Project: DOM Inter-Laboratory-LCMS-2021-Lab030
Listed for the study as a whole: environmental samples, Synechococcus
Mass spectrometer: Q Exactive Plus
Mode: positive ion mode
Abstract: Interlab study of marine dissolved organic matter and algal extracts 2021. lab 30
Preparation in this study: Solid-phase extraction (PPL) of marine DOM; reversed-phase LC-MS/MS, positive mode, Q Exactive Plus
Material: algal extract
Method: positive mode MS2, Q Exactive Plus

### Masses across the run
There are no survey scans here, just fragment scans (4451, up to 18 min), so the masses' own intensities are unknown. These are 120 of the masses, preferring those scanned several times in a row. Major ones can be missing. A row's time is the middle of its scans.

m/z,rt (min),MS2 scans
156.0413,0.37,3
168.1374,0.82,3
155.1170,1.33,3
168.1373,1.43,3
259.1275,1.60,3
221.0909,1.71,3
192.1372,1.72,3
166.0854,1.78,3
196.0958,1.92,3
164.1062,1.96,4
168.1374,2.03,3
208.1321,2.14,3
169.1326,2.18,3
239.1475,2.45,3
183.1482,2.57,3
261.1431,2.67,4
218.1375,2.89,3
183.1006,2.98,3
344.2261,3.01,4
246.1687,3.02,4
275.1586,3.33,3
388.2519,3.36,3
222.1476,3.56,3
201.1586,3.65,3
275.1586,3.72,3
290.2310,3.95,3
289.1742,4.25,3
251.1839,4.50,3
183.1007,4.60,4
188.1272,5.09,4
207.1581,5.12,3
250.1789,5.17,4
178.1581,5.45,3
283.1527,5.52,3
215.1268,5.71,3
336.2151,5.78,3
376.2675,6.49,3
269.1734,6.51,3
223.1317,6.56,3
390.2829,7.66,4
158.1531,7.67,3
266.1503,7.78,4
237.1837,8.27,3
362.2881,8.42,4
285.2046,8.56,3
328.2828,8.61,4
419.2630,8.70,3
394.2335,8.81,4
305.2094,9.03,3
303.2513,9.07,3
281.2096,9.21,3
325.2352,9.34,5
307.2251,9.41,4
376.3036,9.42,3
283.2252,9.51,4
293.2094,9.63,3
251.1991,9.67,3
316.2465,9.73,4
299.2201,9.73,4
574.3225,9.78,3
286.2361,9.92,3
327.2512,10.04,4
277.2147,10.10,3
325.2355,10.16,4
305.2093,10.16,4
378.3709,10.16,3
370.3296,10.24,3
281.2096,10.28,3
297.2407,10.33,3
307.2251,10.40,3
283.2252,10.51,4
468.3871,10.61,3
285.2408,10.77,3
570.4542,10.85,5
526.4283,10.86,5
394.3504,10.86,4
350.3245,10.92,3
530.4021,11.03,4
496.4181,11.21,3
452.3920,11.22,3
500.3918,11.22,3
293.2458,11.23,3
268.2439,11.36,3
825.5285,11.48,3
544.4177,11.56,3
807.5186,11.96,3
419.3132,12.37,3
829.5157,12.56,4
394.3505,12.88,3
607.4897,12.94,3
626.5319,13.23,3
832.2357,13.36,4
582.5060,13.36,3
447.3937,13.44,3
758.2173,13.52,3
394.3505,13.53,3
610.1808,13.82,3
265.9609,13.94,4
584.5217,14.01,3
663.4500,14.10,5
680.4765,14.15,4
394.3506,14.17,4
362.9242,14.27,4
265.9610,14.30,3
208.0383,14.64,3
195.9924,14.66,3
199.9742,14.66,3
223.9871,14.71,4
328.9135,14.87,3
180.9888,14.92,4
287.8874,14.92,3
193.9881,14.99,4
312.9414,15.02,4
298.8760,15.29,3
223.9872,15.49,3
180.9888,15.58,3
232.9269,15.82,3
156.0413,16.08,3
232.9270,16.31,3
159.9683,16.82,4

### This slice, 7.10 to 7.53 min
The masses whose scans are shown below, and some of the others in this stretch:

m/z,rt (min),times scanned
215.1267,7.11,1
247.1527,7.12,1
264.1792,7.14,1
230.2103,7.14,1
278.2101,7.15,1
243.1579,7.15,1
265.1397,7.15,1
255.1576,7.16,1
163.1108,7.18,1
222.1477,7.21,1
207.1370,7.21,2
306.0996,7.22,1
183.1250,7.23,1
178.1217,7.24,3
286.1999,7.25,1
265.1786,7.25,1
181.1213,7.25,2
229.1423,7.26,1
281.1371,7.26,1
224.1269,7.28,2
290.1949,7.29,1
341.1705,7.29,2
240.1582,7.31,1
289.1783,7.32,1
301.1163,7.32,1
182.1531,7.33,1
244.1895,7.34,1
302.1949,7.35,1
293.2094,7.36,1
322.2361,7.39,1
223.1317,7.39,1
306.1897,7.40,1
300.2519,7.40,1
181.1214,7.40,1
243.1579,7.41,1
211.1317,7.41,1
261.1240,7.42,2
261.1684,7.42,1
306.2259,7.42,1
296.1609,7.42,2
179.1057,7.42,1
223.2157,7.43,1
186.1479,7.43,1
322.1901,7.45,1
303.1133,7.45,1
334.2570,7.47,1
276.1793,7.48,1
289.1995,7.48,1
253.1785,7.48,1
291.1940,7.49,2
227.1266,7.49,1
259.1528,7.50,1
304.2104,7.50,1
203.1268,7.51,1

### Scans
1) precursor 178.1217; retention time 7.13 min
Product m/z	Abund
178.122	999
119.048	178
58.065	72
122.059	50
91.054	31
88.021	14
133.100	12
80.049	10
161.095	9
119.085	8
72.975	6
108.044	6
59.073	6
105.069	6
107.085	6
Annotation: Composition C11H16NO+; not identified further. Confidence 1.00.
Possible structures for C11H16NO [M]+ (probability): (2-formylphenyl)methyl-trimethylazanium, C[N+](C)(C)Cc1ccccc1C=O, p=0.16; trimethyl(phenacyl)azanium, C[N+](C)(C)CC(=O)c1ccccc1, p=0.09; (3-formylphenyl)methyl-trimethylazanium, C[N+](C)(C)Cc1cccc(C=O)c1, p=0.06; other, p=0.69
Annotated peaks: 178.122 = C11H16NO+ precursor; 161.095 = C11H13O+ loss of NH3; 133.100 = C10H13+ loss of CH3NO; 122.059 = C7H8NO+ loss of C4H8; 119.085 = C9H11+ loss of C2H5NO; 119.048 = C8H7O+ loss of C3H9N; 91.054 = C7H7+ loss of C4H9NO; 80.049 = C5H6N+ loss of C6H10O; 58.065 = C3H8N+ loss of C8H8O

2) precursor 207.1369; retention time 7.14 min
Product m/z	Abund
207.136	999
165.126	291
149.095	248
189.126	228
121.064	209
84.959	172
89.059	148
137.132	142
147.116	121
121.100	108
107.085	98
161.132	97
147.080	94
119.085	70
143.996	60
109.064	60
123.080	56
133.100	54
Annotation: Composition C13H19O2+; not identified further. Confidence 1.00.
Annotated peaks: 207.136 = C13H19O2+ precursor; 189.126 = C13H17O+ loss of H2O; 165.126 = C11H17O+ loss of C2H2O; 161.132 = C12H17+ loss of CH2O2; 149.095 = C10H13O+ loss of C3H6O; 147.116 = C11H15+ loss of C2H4O2; 147.080 = C10H11O+ loss of C3H8O; 137.132 = C10H17+ loss of C3H2O2; 133.100 = C10H13+ loss of C3H6O2; 123.080 = C8H11O+ loss of C5H8O; 121.100 = C9H13+ loss of C4H6O2; 121.064 = C8H9O+ loss of C5H10O; 119.085 = C9H11+ loss of C4H8O2; 109.064 = C7H9O+ loss of C6H10O; 107.085 = C8H11+ loss of C5H8O2

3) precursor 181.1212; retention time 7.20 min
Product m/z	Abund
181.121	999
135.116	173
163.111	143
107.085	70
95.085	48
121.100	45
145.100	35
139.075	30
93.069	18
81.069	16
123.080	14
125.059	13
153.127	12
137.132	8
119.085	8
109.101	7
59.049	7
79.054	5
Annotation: Neutral formula C11H16O2 ([M+H]+); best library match Dihydroactinidiolide, SMILES CC1(C)CCCC2(C)OC(=O)C=C12.
Annotated peaks: 181.121 = C11H17O2+ precursor; 163.111 = C11H15O+ loss of H2O; 153.127 = C10H17O+ loss of CO; 145.100 = C11H13+ loss of 2 H2O; 139.075 = C8H11O2+ loss of C3H6; 137.132 = C10H17+ loss of CO2; 135.116 = C10H15+ loss of CH2O2; 125.059 = C7H9O2+ loss of C4H8; 123.080 = C8H11O+ loss of C3H6O; 121.100 = C9H13+ loss of C2H4O2; 119.085 = C9H11+ loss of C2H6O2; 109.101 = C8H13+ loss of C3H4O2; 107.085 = C8H11+ loss of C3H6O2; 95.085 = C7H11+ loss of C4H6O2; 93.069 = C7H9+ loss of C4H8O2; 81.069 = C6H9+ loss of C5H8O2; 59.049 = C3H7O+ loss of C8H10O

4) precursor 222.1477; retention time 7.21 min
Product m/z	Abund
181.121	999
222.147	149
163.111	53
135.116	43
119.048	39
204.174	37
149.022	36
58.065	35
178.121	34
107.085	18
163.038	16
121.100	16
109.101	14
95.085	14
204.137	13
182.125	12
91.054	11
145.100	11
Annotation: Ion formula probably C13H20NO2+. Confidence 0.85.
Annotated peaks: 222.147 = C13H20NO2+ precursor; 181.121 = C11H17O2+ loss of C2H3N; 163.111 = C11H15O+ loss of C2H5NO; 135.116 = C10H15+ loss of C3H5NO2

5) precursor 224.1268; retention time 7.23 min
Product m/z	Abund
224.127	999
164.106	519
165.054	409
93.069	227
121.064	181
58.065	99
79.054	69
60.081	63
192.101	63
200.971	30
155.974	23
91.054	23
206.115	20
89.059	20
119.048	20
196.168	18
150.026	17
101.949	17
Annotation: Composition C12H18NO3+; not identified further. Confidence 1.00.
Annotated peaks: 224.127 = C12H18NO3+ precursor; 192.101 = C11H14NO2+ loss of CH4O; 165.054 = C9H9O3+ loss of C3H9N; 164.106 = C10H14NO+ loss of C2H4O2; 121.064 = C8H9O+ loss of C4H9NO2; 93.069 = C7H9+ loss of C5H9NO3; 91.054 = C7H7+ loss of C5H11NO3; 79.054 = C6H7+ loss of C6H11NO3; 60.081 = C3H10N+ loss of C9H8O3; 58.065 = C3H8N+ loss of C9H10O3

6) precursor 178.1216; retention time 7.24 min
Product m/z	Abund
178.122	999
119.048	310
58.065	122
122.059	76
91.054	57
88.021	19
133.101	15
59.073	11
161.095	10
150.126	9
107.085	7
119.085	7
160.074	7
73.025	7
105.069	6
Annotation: Composition C11H16NO+; not identified further. Confidence 1.00.
Possible structures for C11H16NO [M]+ (probability): (3-formylphenyl)methyl-trimethylazanium, C[N+](C)(C)Cc1cccc(C=O)c1, p=0.17; (2-formylphenyl)methyl-trimethylazanium, C[N+](C)(C)Cc1ccccc1C=O, p=0.17; trimethyl(phenacyl)azanium, C[N+](C)(C)CC(=O)c1ccccc1, p=0.16; (4-formylphenyl)methyl-trimethylazanium, C[N+](C)(C)Cc1ccc(C=O)cc1, p=0.04; other, p=0.46
Annotated peaks: 178.122 = C11H16NO+ precursor; 133.101 = C10H13+ loss of CH3NO; 122.059 = C7H8NO+ loss of C4H8; 119.048 = C8H7O+ loss of C3H9N; 91.054 = C7H7+ loss of C4H9NO; 58.065 = C3H8N+ loss of C8H8O

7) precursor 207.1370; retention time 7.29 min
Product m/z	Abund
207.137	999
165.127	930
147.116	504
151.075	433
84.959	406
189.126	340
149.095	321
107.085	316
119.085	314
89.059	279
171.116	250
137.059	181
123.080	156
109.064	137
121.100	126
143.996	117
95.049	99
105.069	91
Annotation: Composition C13H19O2+; not identified further. Confidence 1.00.
Annotated peaks: 207.137 = C13H19O2+ precursor; 189.126 = C13H17O+ loss of H2O; 171.116 = C13H15+ loss of 2 H2O; 165.127 = C11H17O+ loss of C2H2O; 151.075 = C9H11O2+ loss of C4H8; 149.095 = C10H13O+ loss of C3H6O; 147.116 = C11H15+ loss of C2H4O2; 137.059 = C8H9O2+ loss of C5H10; 123.080 = C8H11O+ loss of C5H8O; 121.100 = C9H13+ loss of C4H6O2; 119.085 = C9H11+ loss of C4H8O2; 109.064 = C7H9O+ loss of C6H10O; 107.085 = C8H11+ loss of C5H8O2; 105.069 = C8H9+ loss of C5H10O2; 95.049 = C6H7O+ loss of C7H12O

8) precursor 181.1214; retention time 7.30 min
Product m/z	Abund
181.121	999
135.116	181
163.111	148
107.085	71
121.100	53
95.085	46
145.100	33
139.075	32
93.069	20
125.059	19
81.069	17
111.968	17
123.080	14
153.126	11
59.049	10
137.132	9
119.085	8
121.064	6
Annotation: C11H16O2, seen as [M+H]+. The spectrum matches Dihydroactinidiolide, CC1(C)CCCC2(C)OC(=O)C=C12 (MSI level 2). Belongs to Organoheterocyclic compounds / Benzofurans.
Annotated peaks: 181.121 = C11H17O2+ precursor; 163.111 = C11H15O+ loss of H2O; 153.126 = C10H17O+ loss of CO; 145.100 = C11H13+ loss of 2 H2O; 139.075 = C8H11O2+ loss of C3H6; 137.132 = C10H17+ loss of CO2; 135.116 = C10H15+ loss of CH2O2; 125.059 = C7H9O2+ loss of C4H8; 123.080 = C8H11O+ loss of C3H6O; 121.100 = C9H13+ loss of C2H4O2; 121.064 = C8H9O+ loss of C3H8O; 119.085 = C9H11+ loss of C2H6O2; 107.085 = C8H11+ loss of C3H6O2; 95.085 = C7H11+ loss of C4H6O2; 93.069 = C7H9+ loss of C4H8O2; 81.069 = C6H9+ loss of C5H8O2; 59.049 = C3H7O+ loss of C8H10O

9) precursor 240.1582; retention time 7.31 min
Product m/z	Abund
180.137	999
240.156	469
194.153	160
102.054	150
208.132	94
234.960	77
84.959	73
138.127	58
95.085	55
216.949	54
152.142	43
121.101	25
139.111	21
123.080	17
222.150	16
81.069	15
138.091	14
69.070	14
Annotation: Composition C13H22NO3+; not identified further. Confidence 0.99. Class: Carboxylic acids and derivatives.
Annotated peaks: 240.156 = C13H22NO3+ precursor; 208.132 = C12H18NO2+ loss of CH4O; 194.153 = C12H20NO+ loss of CH2O2; 180.137 = C11H18NO+ loss of C2H4O2; 152.142 = C10H18N+ loss of C3H4O3; 138.127 = C9H16N+ loss of C4H6O3; 102.054 = C4H8NO2+ loss of C9H14O; 95.085 = C7H11+ loss of C6H11NO3

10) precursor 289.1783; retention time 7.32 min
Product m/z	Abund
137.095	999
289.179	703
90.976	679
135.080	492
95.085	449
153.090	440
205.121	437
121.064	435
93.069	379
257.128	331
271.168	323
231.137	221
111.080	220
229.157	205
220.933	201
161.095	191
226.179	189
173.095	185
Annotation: Composition C18H25O3+; not identified further. Confidence 1.00.
Annotated peaks: 289.179 = C18H25O3+ precursor; 271.168 = C18H23O2+ loss of H2O; 231.137 = C15H19O2+ loss of C3H6O; 229.157 = C16H21O+ loss of C2H4O2; 205.121 = C13H17O2+ loss of C5H8O; 173.095 = C12H13O+ loss of C6H12O2; 161.095 = C11H13O+ loss of C7H12O2; 153.090 = C9H13O2+ loss of C9H12O; 137.095 = C9H13O+ loss of C9H12O2; 135.080 = C9H11O+ loss of C9H14O2; 121.064 = C8H9O+ loss of C10H16O2; 111.080 = C7H11O+ loss of C11H14O2; 95.085 = C7H11+ loss of C11H14O3; 93.069 = C7H9+ loss of C11H16O3

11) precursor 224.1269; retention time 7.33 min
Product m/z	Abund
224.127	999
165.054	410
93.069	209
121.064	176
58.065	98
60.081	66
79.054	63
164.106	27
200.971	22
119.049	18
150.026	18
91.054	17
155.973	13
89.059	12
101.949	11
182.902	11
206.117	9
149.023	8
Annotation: Composition C12H18NO3+; not identified further. Confidence 1.00.
Annotated peaks: 224.127 = C12H18NO3+ precursor; 165.054 = C9H9O3+ loss of C3H9N; 164.106 = C10H14NO+ loss of C2H4O2; 121.064 = C8H9O+ loss of C4H9NO2; 119.049 = C8H7O+ loss of C4H11NO2; 93.069 = C7H9+ loss of C5H9NO3; 91.054 = C7H7+ loss of C5H11NO3; 79.054 = C6H7+ loss of C6H11NO3; 60.081 = C3H10N+ loss of C9H8O3; 58.065 = C3H8N+ loss of C9H10O3

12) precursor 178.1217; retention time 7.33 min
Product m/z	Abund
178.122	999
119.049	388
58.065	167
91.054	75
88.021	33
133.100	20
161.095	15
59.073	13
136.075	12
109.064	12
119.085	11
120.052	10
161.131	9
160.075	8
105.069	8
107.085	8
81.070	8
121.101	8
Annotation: Composition C11H16NO+; not identified further. Confidence 1.00.
Possible structures for C11H16NO [M]+ (probability): (3-formylphenyl)methyl-trimethylazanium, C[N+](C)(C)Cc1cccc(C=O)c1, p=0.18; (2-formylphenyl)methyl-trimethylazanium, C[N+](C)(C)Cc1ccccc1C=O, p=0.18; trimethyl(phenacyl)azanium, C[N+](C)(C)CC(=O)c1ccccc1, p=0.16; (4-formylphenyl)methyl-trimethylazanium, C[N+](C)(C)Cc1ccc(C=O)cc1, p=0.04; other, p=0.44
Annotated peaks: 178.122 = C11H16NO+ precursor; 133.100 = C10H13+ loss of CH3NO; 119.049 = C8H7O+ loss of C3H9N; 91.054 = C7H7+ loss of C4H9NO; 58.065 = C3H8N+ loss of C8H8O

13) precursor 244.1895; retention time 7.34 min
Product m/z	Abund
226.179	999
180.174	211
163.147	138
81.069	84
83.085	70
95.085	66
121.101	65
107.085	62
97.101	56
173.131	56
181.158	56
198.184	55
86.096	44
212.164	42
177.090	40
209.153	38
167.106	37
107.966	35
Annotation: Likely formula C13H25NO3 ([M+H]+, ion C13H26NO3+). Confidence 0.96. Class: Fatty Acyls.
Possible structures for C13H25NO3 [M+H]+ (probability): 13-amino-13-oxotridecanoic acid, NC(=O)CCCCCCCCCCCC(=O)O (in silico), p=0.21; other, p=0.79
Annotated peaks: 226.179 = C13H24NO2+ loss of H2O; 212.164 = C12H22NO2+ loss of CH4O; 198.184 = C12H24NO+ loss of CH2O2; 181.158 = C12H21O+ loss of CH5NO2; 180.174 = C12H22N+ loss of CH2O2 + H2O; 173.131 = C13H17+; 163.147 = C12H19+; 121.101 = C9H13+; 107.085 = C8H11+; 97.101 = C7H13+ loss of C6H13NO3; 95.085 = C7H11+ loss of C6H15NO3; 86.096 = C5H12N+ loss of C8H14O3; 83.085 = C6H11+ loss of C7H15NO3; 81.069 = C6H9+ loss of C7H17NO3

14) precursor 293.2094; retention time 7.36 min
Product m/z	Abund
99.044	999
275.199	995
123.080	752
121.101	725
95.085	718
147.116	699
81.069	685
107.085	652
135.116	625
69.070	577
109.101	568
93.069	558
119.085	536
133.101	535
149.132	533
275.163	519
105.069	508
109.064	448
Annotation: Composition C18H29O3+; not identified further. Confidence 1.00.
Annotated peaks: 275.199 = C18H27O2+ loss of H2O; 149.132 = C11H17+ loss of C7H12O3; 147.116 = C11H15+ loss of C7H14O3; 135.116 = C10H15+ loss of C8H14O3; 133.101 = C10H13+ loss of C8H16O3; 123.080 = C8H11O+ loss of C10H18O2; 121.101 = C9H13+ loss of C9H16O3; 119.085 = C9H11+ loss of C9H18O3; 109.101 = C8H13+ loss of C10H16O3; 109.064 = C7H9O+ loss of C11H20O2; 107.085 = C8H11+ loss of C10H18O3; 105.069 = C8H9+ loss of C10H20O3; 99.044 = C5H7O2+ loss of C13H22O; 95.085 = C7H11+ loss of C11H18O3; 93.069 = C7H9+; 81.069 = C6H9+; 69.070 = C5H9+

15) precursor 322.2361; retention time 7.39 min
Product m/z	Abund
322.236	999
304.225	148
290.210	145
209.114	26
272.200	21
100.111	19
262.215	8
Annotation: Likely formula C19H31NO3 ([M+H]+, ion C19H32NO3+). Confidence 0.94.
Annotated peaks: 322.236 = C19H32NO3+ precursor; 304.225 = C19H30NO2+ loss of H2O; 290.210 = C18H28NO2+ loss of CH4O; 272.200 = C18H26NO+; 262.215 = C17H28NO+ loss of C2H4O2; 100.111 = C6H14N+

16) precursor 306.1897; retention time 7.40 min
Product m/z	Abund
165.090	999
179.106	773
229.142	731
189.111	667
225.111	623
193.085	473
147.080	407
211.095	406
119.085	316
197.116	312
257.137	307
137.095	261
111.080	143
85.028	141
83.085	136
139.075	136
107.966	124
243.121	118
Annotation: Likely formula C14H24O6 ([M+NH4]+, ion C14H28NO6+). Confidence 1.00.
Possible structures for C14H24O6 [M+NH4]+ (probability): trimethyl octane-1,1,8-tricarboxylate, COC(=O)CCCCCCCC(C(=O)OC)C(=O)OC, p=0.05; COC(=O)CCCCCCC(=O)CC(OC)C(=O)OC (in silico), p=0.05; trimethyl octane-1,2,8-tricarboxylate, COC(=O)CCCCCCC(CC(=O)OC)C(=O)OC, p=0.03; other, p=0.87
Annotated peaks: 257.137 = C13H21O5+; 243.121 = C12H19O5+; 229.142 = C12H21O4+ loss of C2H7NO2; 225.111 = C12H17O4+; 211.095 = C11H15O4+; 197.116 = C11H17O3+; 193.085 = C11H13O3+; 189.111 = C9H17O4+ loss of C5H11NO2; 179.106 = C11H15O2+; 165.090 = C10H13O2+; 147.080 = C10H11O+; 139.075 = C8H11O2+; 137.095 = C9H13O+; 119.085 = C9H11+; 111.080 = C7H11O+ loss of C7H17NO5; 85.028 = C4H5O2+; 83.085 = C6H11+

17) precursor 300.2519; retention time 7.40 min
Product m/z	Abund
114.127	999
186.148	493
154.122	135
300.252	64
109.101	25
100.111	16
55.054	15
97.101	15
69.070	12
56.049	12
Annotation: Ion formula probably C17H34NO3+. Confidence 0.86.
Annotated peaks: 300.252 = C17H34NO3+ precursor; 186.148 = C10H20NO2+ loss of C7H14O; 154.122 = C9H16NO+ loss of C8H18O2; 114.127 = C7H16N+ loss of C10H18O3

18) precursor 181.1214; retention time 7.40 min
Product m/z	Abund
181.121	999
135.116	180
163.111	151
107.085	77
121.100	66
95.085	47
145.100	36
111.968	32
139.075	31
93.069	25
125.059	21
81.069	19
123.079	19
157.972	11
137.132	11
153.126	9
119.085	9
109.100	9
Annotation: Dihydroactinidiolide, C11H16O2, [M+H]+, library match (level 2). SMILES CC1(C)CCCC2(C)OC(=O)C=C12. Compound class: Benzofurans.
Annotated peaks: 181.121 = C11H17O2+ precursor; 163.111 = C11H15O+ loss of H2O; 153.126 = C10H17O+ loss of CO; 145.100 = C11H13+ loss of 2 H2O; 139.075 = C8H11O2+ loss of C3H6; 137.132 = C10H17+ loss of CO2; 135.116 = C10H15+ loss of CH2O2; 125.059 = C7H9O2+ loss of C4H8; 123.079 = C8H11O+ loss of C3H6O; 121.100 = C9H13+ loss of C2H4O2; 119.085 = C9H11+ loss of C2H6O2; 109.100 = C8H13+ loss of C3H4O2; 107.085 = C8H11+ loss of C3H6O2; 95.085 = C7H11+ loss of C4H6O2; 93.069 = C7H9+ loss of C4H8O2; 81.069 = C6H9+ loss of C5H8O2

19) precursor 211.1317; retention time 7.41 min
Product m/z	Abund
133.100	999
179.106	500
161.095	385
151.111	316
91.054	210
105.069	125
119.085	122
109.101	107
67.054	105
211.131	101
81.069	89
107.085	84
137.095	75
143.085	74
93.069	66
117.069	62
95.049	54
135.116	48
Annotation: Composition C12H19O3+; not identified further. Confidence 1.00.
Annotated peaks: 211.131 = C12H19O3+ precursor; 179.106 = C11H15O2+ loss of CH4O; 161.095 = C11H13O+; 151.111 = C10H15O+ loss of C2H4O2; 143.085 = C11H11+; 137.095 = C9H13O+ loss of C3H6O2; 135.116 = C10H15+ loss of C2H4O3; 133.100 = C10H13+ loss of C2H6O3; 119.085 = C9H11+ loss of C3H8O3; 117.069 = C9H9+; 109.101 = C8H13+ loss of C4H6O3; 107.085 = C8H11+ loss of C4H8O3; 105.069 = C8H9+ loss of C4H10O3; 95.049 = C6H7O+ loss of C6H12O2; 93.069 = C7H9+ loss of C5H10O3; 91.054 = C7H7+ loss of C5H12O3; 81.069 = C6H9+ loss of C6H10O3; 67.054 = C5H7+ loss of C7H12O3

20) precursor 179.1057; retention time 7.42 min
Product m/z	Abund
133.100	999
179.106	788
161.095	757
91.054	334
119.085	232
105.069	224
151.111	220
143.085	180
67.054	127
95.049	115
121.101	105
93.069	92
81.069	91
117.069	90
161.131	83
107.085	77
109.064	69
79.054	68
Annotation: Composition C11H15O2+; not identified further. Confidence 0.99.
Annotated peaks: 179.106 = C11H15O2+ precursor; 161.095 = C11H13O+ loss of H2O; 151.111 = C10H15O+ loss of CO; 143.085 = C11H11+ loss of 2 H2O; 133.100 = C10H13+ loss of CH2O2; 121.101 = C9H13+ loss of C2H2O2; 119.085 = C9H11+ loss of C2H4O2; 117.069 = C9H9+ loss of C2H6O2; 109.064 = C7H9O+ loss of C4H6O; 107.085 = C8H11+ loss of C3H4O2; 105.069 = C8H9+ loss of C3H6O2; 95.049 = C6H7O+ loss of C5H8O; 93.069 = C7H9+ loss of C4H6O2; 91.054 = C7H7+ loss of C4H8O2; 81.069 = C6H9+ loss of C5H6O2; 79.054 = C6H7+ loss of C5H8O2; 67.054 = C5H7+ loss of C6H8O2

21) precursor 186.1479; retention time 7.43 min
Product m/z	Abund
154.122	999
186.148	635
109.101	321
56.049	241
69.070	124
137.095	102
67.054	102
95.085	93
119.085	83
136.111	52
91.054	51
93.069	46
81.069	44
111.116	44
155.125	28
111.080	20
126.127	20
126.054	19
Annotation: Composition C10H20NO2+; not identified further. Confidence 1.00.
Annotated peaks: 186.148 = C10H20NO2+ precursor; 154.122 = C9H16NO+ loss of CH4O; 137.095 = C9H13O+; 136.111 = C9H14N+; 119.085 = C9H11+; 111.116 = C8H15+ loss of C2H5NO2; 109.101 = C8H13+ loss of C2H7NO2; 95.085 = C7H11+ loss of C3H9NO2; 93.069 = C7H9+; 91.054 = C7H7+; 81.069 = C6H9+ loss of C4H11NO2; 69.070 = C5H9+ loss of C5H11NO2; 67.054 = C5H7+ loss of C5H13NO2; 56.049 = C3H6N+ loss of C7H14O2

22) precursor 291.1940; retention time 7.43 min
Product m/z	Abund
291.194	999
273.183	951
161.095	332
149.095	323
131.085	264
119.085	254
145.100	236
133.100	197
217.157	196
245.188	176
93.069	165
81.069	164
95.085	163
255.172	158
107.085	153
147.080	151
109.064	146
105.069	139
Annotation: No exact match. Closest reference: FA 18:2;O3 ([M+H-2H2O]+ 293.2111), shifted by -2.0157 (-H2). 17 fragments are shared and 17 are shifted. That gives C18H27O3+. The formula is firmer than the structure.
Annotated peaks: 291.194 = C18H27O3+ precursor; 273.183 = C18H25O2+ loss of H2O; 255.172 = C18H23O+ loss of 2 H2O; 245.188 = C17H25O+ loss of CH2O2; 161.095 = C11H13O+ loss of C7H14O2; 149.095 = C10H13O+ loss of C8H14O2; 147.080 = C10H11O+ loss of C8H16O2; 145.100 = C11H13+ loss of C7H14O3; 133.100 = C10H13+ loss of C8H14O3; 131.085 = C10H11+ loss of C8H16O3; 119.085 = C9H11+ loss of C9H16O3; 109.064 = C7H9O+ loss of C11H18O2; 107.085 = C8H11+ loss of C10H16O3; 105.069 = C8H9+ loss of C10H18O3; 95.085 = C7H11+ loss of C11H16O3; 93.069 = C7H9+ loss of C11H18O3; 81.069 = C6H9+

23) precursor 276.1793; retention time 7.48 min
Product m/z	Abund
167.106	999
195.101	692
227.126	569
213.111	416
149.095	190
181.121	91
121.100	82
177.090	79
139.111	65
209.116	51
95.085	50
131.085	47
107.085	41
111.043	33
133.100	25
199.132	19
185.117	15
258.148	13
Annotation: Composition C13H26NO5+; not identified further. Confidence 1.00.
Annotated peaks: 227.126 = C12H19O4+; 213.111 = C11H17O4+; 209.116 = C12H17O3+; 195.101 = C11H15O3+; 181.121 = C11H17O2+; 177.090 = C11H13O2+; 167.106 = C10H15O2+; 149.095 = C10H13O+; 139.111 = C9H15O+ loss of C4H11NO4; 131.085 = C10H11+; 121.100 = C9H13+; 107.085 = C8H11+; 95.085 = C7H11+ loss of C6H15NO5

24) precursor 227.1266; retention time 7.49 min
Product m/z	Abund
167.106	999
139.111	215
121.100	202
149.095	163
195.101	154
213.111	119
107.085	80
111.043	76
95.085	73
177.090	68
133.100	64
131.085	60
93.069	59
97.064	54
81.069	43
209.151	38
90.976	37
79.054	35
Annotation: Likely formula C12H18O4 ([M+H]+, ion C12H19O4+). Confidence 0.98.
Annotated peaks: 213.111 = C11H17O4+ loss of CH2; 195.101 = C11H15O3+ loss of CH4O; 177.090 = C11H13O2+; 167.106 = C10H15O2+ loss of C2H4O2; 149.095 = C10H13O+ loss of C2H6O3; 139.111 = C9H15O+ loss of C3H4O3; 133.100 = C10H13+ loss of C2H6O4; 131.085 = C10H11+; 121.100 = C9H13+ loss of C3H6O4; 111.043 = C6H7O2+ loss of C6H12O2; 107.085 = C8H11+ loss of C4H8O4; 97.064 = C6H9O+ loss of C6H10O3; 95.085 = C7H11+ loss of C5H8O4; 93.069 = C7H9+ loss of C5H10O4; 81.069 = C6H9+ loss of C6H10O4

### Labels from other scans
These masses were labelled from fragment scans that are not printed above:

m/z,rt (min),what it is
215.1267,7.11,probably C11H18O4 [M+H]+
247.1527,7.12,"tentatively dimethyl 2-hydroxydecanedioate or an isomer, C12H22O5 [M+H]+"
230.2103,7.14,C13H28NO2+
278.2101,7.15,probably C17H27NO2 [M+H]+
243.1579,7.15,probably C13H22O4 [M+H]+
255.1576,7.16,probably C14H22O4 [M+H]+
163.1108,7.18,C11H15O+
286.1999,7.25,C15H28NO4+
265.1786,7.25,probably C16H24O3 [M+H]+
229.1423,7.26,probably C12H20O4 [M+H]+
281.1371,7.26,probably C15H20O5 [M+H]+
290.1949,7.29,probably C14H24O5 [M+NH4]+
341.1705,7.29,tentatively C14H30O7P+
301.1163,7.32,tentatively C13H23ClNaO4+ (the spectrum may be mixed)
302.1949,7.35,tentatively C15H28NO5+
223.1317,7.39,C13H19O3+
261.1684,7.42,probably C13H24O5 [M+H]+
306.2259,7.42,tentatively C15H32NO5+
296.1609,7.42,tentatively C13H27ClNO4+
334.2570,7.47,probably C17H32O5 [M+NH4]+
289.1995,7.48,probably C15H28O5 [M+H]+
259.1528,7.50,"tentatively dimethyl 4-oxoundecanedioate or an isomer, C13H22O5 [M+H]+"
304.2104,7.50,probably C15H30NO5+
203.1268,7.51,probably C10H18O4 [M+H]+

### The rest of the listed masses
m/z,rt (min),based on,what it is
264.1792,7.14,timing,probably [M+NH4]+ of the molecule that gives 247.1527 (tentatively dimethyl 2-hydroxydecanedioate or an isomer)
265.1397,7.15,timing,probably [M+Na]+ of the molecule that gives 243.1579 (C13H22O4)
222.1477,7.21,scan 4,tentatively C13H20NO2+
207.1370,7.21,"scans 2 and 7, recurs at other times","C13H19O2+ (perhaps background, or a peak's tail)"
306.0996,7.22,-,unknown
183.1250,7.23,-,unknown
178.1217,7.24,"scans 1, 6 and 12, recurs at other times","C11H16NO+ (perhaps background, or a peak's tail)"
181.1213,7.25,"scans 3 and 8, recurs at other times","putatively Dihydroactinidiolide, C11H16O2 [M+H]+ (perhaps background, or a peak's tail)"
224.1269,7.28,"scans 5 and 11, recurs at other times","C12H18NO3+ (perhaps background, or a peak's tail)"
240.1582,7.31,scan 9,C13H22NO3+
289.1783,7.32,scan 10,C18H25O3+
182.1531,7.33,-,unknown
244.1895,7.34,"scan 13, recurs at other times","probably C13H25NO3 [M+H]+ (perhaps background, or a peak's tail)"
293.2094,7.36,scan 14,C18H29O3+
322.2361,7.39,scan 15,probably C19H31NO3 [M+H]+
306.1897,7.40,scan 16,probably C14H24O6 [M+NH4]+
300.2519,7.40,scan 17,tentatively C17H34NO3+
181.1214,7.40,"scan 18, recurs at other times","putatively Dihydroactinidiolide, C11H16O2 [M+H]+ (perhaps background, or a peak's tail)"
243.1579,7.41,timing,probably [M+H-H2O]+ of the molecule that gives 261.1684 (C13H24O5)
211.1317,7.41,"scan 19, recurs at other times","C12H19O3+ (perhaps background, or a peak's tail)"
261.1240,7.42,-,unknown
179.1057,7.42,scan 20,C11H15O2+
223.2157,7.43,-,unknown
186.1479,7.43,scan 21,C10H20NO2+
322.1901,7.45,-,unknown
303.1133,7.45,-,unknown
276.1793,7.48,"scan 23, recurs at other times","C13H26NO5+ (perhaps background, or a peak's tail)"
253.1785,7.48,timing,probably [M+H-2H2O]+ of the molecule that gives 289.1995 (C15H28O5)
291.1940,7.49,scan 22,C18H27O3+
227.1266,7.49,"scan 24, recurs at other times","probably C12H18O4 [M+H]+ (perhaps background, or a peak's tail)"

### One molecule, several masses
- At 7.12 min, 2 masses probably come from one molecule, tentatively dimethyl 2-hydroxydecanedioate or an isomer (C12H22O5): 247.1527 [M+H]+ and 264.1792 [M+NH4]+.
- At 7.15 min, 2 masses probably come from one molecule, C13H22O4: 243.1579 [M+H]+ and 265.1397 [M+Na]+.
- At 7.42 min, 2 masses probably come from one molecule, C13H24O5: 261.1684 [M+H]+ and 243.1579 [M+H-H2O]+.
- At 7.48 min, 2 masses probably come from one molecule, C15H28O5: 289.1995 [M+H]+ and 253.1785 [M+H-2H2O]+.